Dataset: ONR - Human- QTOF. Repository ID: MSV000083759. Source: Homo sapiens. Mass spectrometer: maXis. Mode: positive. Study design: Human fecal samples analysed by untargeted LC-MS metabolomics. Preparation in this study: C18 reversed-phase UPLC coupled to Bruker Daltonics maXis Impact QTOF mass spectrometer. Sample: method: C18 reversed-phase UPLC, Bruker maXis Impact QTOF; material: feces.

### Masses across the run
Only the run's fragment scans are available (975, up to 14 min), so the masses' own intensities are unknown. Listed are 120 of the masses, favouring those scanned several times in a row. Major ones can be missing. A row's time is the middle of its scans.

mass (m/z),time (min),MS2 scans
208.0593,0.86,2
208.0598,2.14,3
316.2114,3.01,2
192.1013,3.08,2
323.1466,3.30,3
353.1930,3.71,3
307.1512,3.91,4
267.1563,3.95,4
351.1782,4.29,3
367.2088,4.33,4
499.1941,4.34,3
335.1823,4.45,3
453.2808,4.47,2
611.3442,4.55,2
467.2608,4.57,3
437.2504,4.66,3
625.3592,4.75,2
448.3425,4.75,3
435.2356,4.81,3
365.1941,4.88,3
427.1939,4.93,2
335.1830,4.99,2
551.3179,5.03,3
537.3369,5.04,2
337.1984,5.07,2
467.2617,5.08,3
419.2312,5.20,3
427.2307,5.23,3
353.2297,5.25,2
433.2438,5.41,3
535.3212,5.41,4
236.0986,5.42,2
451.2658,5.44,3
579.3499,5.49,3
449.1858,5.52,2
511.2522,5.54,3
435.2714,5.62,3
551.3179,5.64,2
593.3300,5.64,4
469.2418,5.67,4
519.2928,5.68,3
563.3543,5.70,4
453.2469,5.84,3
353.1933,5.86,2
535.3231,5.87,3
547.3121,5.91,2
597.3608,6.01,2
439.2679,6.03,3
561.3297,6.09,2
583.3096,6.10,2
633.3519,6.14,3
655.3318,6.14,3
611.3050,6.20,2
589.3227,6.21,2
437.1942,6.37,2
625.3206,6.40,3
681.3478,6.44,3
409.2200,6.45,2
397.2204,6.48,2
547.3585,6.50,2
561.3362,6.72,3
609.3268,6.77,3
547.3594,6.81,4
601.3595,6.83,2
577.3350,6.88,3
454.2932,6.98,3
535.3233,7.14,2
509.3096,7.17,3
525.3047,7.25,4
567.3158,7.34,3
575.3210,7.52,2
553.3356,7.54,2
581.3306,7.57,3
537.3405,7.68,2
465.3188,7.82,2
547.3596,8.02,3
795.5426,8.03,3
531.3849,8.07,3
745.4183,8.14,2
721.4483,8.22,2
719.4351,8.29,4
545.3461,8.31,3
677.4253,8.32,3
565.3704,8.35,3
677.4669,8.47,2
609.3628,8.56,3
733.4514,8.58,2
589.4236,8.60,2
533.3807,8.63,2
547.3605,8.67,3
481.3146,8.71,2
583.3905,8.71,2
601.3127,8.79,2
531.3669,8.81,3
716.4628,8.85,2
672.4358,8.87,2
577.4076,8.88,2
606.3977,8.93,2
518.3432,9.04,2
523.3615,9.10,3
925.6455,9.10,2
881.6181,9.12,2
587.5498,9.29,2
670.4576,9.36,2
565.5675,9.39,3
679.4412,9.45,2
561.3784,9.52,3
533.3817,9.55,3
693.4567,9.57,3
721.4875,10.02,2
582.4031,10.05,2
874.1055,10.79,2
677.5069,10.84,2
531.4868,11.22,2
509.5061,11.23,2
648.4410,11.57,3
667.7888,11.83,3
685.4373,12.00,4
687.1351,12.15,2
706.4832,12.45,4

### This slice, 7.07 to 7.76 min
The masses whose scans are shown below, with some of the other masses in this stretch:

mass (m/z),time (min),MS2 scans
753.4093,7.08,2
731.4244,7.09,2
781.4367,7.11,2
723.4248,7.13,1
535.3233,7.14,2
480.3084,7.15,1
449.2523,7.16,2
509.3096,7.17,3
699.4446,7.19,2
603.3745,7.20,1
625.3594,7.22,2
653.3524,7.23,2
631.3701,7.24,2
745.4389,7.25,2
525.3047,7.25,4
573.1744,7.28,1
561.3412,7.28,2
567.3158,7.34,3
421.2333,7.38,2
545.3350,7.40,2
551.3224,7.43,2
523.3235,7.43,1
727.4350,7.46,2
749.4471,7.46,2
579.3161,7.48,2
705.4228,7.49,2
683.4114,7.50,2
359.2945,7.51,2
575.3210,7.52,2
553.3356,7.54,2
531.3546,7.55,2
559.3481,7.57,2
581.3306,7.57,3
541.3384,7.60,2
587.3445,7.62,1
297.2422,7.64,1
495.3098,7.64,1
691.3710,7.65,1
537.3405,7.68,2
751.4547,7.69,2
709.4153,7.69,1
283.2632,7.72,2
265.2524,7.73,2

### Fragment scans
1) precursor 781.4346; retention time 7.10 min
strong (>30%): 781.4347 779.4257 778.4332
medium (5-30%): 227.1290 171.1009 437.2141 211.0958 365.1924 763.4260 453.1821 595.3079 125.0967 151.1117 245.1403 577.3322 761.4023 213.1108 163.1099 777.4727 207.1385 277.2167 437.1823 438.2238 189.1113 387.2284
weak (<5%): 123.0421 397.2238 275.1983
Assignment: By mass alone: 151.1117 C10H15O+, 125.0967 C8H13O+.

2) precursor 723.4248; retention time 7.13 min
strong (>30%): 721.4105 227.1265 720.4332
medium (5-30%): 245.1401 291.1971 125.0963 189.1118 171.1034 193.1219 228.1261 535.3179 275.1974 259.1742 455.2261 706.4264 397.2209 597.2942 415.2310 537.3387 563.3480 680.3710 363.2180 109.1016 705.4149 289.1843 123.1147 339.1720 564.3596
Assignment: By mass alone: 125.0963 C8H13O+, 109.1016 C8H13+.

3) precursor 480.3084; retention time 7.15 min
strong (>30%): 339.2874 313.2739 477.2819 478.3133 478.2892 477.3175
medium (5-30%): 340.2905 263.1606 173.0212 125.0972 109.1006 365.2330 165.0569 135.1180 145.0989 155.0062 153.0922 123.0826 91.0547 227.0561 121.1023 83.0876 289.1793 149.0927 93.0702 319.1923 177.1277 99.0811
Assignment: [M+H]+ of LPE 18:1, C23H46NO7P (rule-based lipid annotation).
Fragment ions:
m/z 339.2874 C21H39O3+
m/z 313.2739 C19H37O3+
m/z 177.1277 C12H17O+
m/z 173.0212 C3H10O6P+
m/z 165.0569 C12H7N+•
m/z 109.1006 C8H13+
m/z 99.0811 C6H11O+
m/z 93.0702 C7H9+
m/z 91.0547 C7H7+

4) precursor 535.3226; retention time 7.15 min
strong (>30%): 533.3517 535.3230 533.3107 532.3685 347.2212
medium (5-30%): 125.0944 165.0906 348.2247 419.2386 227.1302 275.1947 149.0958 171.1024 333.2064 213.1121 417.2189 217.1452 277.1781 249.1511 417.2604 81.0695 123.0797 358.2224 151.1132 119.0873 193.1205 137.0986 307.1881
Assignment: By mass alone: 149.0958 C10H13O+, 81.0695 C6H9+.

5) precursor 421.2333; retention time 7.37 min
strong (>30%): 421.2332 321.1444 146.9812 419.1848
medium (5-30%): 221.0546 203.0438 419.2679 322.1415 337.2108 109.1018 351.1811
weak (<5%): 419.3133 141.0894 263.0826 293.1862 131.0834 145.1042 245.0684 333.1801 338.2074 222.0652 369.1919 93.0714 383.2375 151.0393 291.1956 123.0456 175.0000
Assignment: C18H39NaO7P+; most likely C18H39O7P as [M+Na]+. No structure assigned. Likely class: Organic phosphoric acids and derivatives.
Fragment ions:
m/z 421.2332 C18H39NaO7P+ (precursor)
m/z 321.1444 C12H27NaO6P+
m/z 293.1862 C14H30O4P+
m/z 221.0546 C6H15NaO5P+
m/z 203.0438 C6H13NaO4P+
m/z 146.9812 C2H5NaO4P+
m/z 109.1018 C8H13+
Candidates for C18H39O7P [M+Na]+, with the chance of each:
0.16 Tri(butoxyethyl)phosphate, CCCCOCCOP(=O)(OCCOCCCC)OCCOCCCC
0.84 not listed

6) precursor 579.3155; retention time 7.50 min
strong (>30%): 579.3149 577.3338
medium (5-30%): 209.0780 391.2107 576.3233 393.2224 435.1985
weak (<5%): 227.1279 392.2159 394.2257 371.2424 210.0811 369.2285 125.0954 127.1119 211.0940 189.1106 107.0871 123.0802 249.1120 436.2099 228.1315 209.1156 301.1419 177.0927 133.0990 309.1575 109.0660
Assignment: By mass alone: 127.1119 C8H15O+, 123.0802 C8H11O+.

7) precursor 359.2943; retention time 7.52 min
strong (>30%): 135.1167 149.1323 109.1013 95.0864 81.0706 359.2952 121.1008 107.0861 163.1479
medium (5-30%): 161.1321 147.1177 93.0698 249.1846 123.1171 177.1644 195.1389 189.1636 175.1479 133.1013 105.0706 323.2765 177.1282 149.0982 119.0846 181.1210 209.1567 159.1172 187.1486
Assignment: [M+H-H2O]+ of C24H40O3; best candidate, uncertain: Lithocholic acid, CC(CCC(=O)O)C1CCC2C3CCC4CC(O)CCC4(C)C3CCC12C. Likely class: Steroids and steroid derivatives.
Fragment ions:
m/z 359.2952 C24H39O2+ (precursor)
m/z 249.1846 C16H25O2+
m/z 189.1636 C14H21+
m/z 187.1486 C14H19+
m/z 181.1210 C11H17O2+
m/z 177.1644 C13H21+
m/z 175.1479 C13H19+
m/z 163.1479 C12H19+
m/z 161.1321 C12H17+
m/z 159.1172 C12H15+
m/z 149.1323 C11H17+
m/z 135.1167 C10H15+
m/z 133.1013 C10H13+
m/z 123.1171 C9H15+
m/z 121.1008 C9H13+
m/z 119.0846 C9H11+
m/z 109.1013 C8H13+
m/z 107.0861 C8H11+
m/z 105.0706 C8H9+
m/z 93.0698 C7H9+
m/z 81.0706 C6H9+
Candidates for C24H40O3 [M+H-H2O]+, with the chance of each:
0.60 Lithocholic acid, CC(CCC(=O)O)C1CCC2C3CCC4CC(O)CCC4(C)C3CCC12C
0.04 CC(CCC(=O)O)C1CCC2C3CCC4CCCC(O)C4(C)C3CCC12C
0.03 7alpha-Hydroxy-5beta-cholan-24-oic Acid, CC(CCC(=O)O)C1CCC2C3C(O)CC4CCCCC4(C)C3CCC12C
0.33 not listed

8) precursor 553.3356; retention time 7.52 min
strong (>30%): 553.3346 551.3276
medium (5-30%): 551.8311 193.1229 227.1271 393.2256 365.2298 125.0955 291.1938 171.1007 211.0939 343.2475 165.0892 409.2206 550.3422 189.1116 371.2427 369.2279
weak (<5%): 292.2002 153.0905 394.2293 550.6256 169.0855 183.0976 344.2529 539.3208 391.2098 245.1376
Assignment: Best ion formula, uncertain: C28H50NaO9+.
Fragment ions:
m/z 539.3208 C27H48NaO9+ (CH2 lost)
m/z 409.2206 C20H34NaO7+
m/z 393.2256 C20H34NaO6+
m/z 391.2098 C20H32NaO6+
m/z 371.2427 C20H35O6+
m/z 369.2279 C20H33O6+
m/z 365.2298 C19H34NaO5+
m/z 343.2475 C19H35O5+
m/z 245.1376 C12H21O5+
m/z 227.1271 C12H19O4+
m/z 211.0939 C9H16NaO4+
m/z 193.1229 C12H17O2+
m/z 189.1116 C9H17O4+
m/z 171.1007 C9H15O3+
m/z 169.0855 C9H13O3+
m/z 165.0892 C8H14NaO2+
m/z 153.0905 C9H13O2+
m/z 125.0955 C8H13O+

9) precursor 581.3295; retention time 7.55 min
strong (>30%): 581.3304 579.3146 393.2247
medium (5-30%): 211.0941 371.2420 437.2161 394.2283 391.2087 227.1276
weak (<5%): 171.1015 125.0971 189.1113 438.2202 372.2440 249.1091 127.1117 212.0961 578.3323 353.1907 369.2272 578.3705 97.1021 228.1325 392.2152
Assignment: Ion formula C29H50NaO10+; adduct and structure open. Likely class: Glycerolipids.
Fragment ions:
m/z 581.3304 C29H50NaO10+ (precursor)
m/z 437.2161 C21H34NaO8+
m/z 391.2087 C20H32NaO6+
m/z 371.2420 C20H35O6+
m/z 249.1091 C12H18NaO4+
m/z 227.1276 C12H19O4+
m/z 211.0941 C9H16NaO4+
m/z 189.1113 C9H17O4+
m/z 171.1015 C9H15O3+

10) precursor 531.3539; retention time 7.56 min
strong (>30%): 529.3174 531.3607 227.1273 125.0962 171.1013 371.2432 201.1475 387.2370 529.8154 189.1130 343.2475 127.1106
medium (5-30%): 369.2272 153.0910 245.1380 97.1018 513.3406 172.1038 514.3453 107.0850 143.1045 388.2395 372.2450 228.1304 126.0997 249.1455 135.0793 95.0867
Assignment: By mass alone: 171.1013 C9H15O3+, 125.0962 C8H13O+, 107.0850 C8H11+, 97.1018 C7H13+.

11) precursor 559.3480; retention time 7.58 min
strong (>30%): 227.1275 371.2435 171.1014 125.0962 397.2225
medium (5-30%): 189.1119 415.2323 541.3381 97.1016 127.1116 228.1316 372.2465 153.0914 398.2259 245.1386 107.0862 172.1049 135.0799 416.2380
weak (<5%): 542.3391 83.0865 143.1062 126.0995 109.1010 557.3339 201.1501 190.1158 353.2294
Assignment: Best ion formula, uncertain: C29H51O10+.
Fragment ions:
m/z 541.3381 C29H49O9+ (H2O lost)
m/z 415.2323 C21H35O8+
m/z 397.2225 C21H33O7+
m/z 371.2435 C20H35O6+
m/z 245.1386 C12H21O5+
m/z 227.1275 C12H19O4+
m/z 189.1119 C9H17O4+
m/z 171.1014 C9H15O3+
m/z 153.0914 C9H13O2+
m/z 143.1062 C8H15O2+
m/z 135.0799 C9H11O+
m/z 127.1116 C8H15O+
m/z 125.0962 C8H13O+
m/z 107.0862 C8H11+
m/z 97.1016 C7H13+

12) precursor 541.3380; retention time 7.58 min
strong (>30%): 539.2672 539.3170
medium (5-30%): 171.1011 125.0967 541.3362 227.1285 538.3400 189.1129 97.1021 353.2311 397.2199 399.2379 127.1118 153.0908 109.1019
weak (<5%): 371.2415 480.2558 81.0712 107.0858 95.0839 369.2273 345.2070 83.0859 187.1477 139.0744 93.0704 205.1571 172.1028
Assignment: Best ion formula, uncertain: C29H49O9+. This ion alone may not settle the call.

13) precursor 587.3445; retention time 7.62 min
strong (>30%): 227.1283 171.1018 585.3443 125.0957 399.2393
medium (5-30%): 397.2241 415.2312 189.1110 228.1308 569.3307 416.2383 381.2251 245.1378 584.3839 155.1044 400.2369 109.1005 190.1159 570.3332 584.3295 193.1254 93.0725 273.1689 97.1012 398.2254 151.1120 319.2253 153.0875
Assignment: By mass alone: 171.1018 C9H15O3+, 151.1120 C10H15O+, 109.1005 C8H13+, 97.1012 C7H13+.

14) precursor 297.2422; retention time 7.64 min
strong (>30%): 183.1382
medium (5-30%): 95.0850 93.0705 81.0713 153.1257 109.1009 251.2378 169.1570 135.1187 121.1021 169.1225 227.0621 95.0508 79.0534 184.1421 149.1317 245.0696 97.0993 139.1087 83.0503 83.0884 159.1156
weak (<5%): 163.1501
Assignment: Ion formula C18H33O3+; adduct and structure open. A better scan would help confirm this.
Fragment ions:
m/z 251.2378 C17H31O+ (CH2O2 lost)
m/z 183.1382 C11H19O2+
m/z 169.1225 C10H17O2+
m/z 159.1156 C12H15+
m/z 149.1317 C11H17+
m/z 109.1009 C8H13+
m/z 95.0850 C7H11+
m/z 93.0705 C7H9+
m/z 79.0534 C6H7+

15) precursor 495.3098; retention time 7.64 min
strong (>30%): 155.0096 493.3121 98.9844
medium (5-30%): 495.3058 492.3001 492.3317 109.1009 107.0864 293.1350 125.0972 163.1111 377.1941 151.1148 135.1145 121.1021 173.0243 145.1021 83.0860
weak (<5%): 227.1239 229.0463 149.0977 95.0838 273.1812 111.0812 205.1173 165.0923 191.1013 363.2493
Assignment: By mass alone: 109.1009 C8H13+, 83.0860 C6H11+.

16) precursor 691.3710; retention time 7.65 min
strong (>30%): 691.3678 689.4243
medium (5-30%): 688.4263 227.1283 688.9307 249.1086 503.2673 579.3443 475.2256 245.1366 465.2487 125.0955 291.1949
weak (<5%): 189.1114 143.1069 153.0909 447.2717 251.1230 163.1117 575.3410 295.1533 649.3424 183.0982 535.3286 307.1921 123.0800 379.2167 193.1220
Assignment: By mass alone: 163.1117 C11H15O+, 143.1069 C8H15O2+.

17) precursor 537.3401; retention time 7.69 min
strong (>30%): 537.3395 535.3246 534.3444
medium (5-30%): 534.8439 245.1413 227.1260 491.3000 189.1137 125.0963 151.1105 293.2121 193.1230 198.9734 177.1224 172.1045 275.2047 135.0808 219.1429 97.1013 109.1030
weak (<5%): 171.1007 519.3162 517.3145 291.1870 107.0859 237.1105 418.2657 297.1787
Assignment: By mass alone: 135.0808 C9H11O+, 125.0963 C8H13O+, 107.0859 C8H11+, 97.1013 C7H13+.

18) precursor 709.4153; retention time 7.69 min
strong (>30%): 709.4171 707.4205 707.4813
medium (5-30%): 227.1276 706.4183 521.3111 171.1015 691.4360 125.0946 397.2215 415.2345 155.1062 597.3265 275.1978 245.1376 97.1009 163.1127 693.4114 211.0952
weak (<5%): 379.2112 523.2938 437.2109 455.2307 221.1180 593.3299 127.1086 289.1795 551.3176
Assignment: By mass alone: 171.1015 C9H15O3+, 97.1009 C7H13+.

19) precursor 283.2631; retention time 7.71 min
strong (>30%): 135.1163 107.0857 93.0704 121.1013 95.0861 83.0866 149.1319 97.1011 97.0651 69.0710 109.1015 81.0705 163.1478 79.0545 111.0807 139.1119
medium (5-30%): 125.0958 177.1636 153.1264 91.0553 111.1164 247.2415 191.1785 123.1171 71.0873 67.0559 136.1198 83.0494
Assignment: C18H35O2+; most likely C18H34O2 as [M+H]+. No structure assigned.
Fragment ions:
m/z 247.2415 C18H31+ (2 H2O lost)
m/z 153.1264 C10H17O+
m/z 149.1319 C11H17+
m/z 139.1119 C9H15O+
m/z 135.1163 C10H15+
m/z 125.0958 C8H13O+
m/z 123.1171 C9H15+
m/z 121.1013 C9H13+
m/z 111.1164 C8H15+
m/z 111.0807 C7H11O+
m/z 109.1015 C8H13+
m/z 107.0857 C8H11+
m/z 97.1011 C7H13+
m/z 97.0651 C6H9O+
m/z 95.0861 C7H11+
m/z 93.0704 C7H9+
m/z 83.0494 C5H7O+
m/z 81.0705 C6H9+
m/z 79.0545 C6H7+

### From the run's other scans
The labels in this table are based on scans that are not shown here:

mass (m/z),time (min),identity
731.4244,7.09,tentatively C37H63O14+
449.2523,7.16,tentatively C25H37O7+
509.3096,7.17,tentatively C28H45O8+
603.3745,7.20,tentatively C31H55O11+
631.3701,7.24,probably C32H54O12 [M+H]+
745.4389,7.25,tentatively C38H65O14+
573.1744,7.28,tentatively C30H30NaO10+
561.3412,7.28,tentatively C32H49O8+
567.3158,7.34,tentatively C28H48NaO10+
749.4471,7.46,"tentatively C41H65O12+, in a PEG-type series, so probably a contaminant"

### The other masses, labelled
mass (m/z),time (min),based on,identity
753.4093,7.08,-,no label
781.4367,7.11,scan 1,no label
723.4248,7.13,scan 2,no label
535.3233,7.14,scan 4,no label
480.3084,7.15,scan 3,"LPE 18:1, C23H46NO7P [M+H]+"
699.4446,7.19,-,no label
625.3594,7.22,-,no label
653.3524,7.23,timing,probably [M+Na]+ of the molecule that gives 631.3701 (C32H54O12)
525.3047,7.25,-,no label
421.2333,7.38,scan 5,probably C18H39O7P [M+Na]+
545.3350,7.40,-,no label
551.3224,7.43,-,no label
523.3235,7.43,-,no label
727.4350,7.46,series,"likely an ethoxylated polymer, one of a series 44.026 Da apart in neutral mass"
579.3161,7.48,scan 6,no label
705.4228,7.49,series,"likely an ethoxylated polymer, one of a series 44.026 Da apart in neutral mass"
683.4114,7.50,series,"likely an ethoxylated polymer, one of a series 44.026 Da apart in neutral mass"
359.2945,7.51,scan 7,"tentatively Lithocholic acid, C24H40O3 [M+H-H2O]+"
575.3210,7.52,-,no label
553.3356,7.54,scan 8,tentatively C28H50NaO9+
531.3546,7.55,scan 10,no label
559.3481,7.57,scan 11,tentatively C29H51O10+
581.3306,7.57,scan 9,C29H50NaO10+
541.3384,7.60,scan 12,tentatively C29H49O9+
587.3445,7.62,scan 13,no label
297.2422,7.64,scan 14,probably C18H33O3+
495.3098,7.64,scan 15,no label
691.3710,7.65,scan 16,no label
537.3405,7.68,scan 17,no label
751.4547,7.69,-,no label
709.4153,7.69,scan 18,no label
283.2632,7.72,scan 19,probably C18H34O2 [M+H]+
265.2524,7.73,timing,probably [M+H-H2O]+ of the molecule that gives 283.2632 (C18H34O2)

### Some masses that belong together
- At 7.24 min, 2 masses probably come from one molecule, C32H54O12: 631.3701 [M+H]+ and 653.3524 [M+Na]+.
- At 7.72 min, 2 masses probably come from one molecule, C18H34O2: 283.2632 [M+H]+ and 265.2524 [M+H-H2O]+.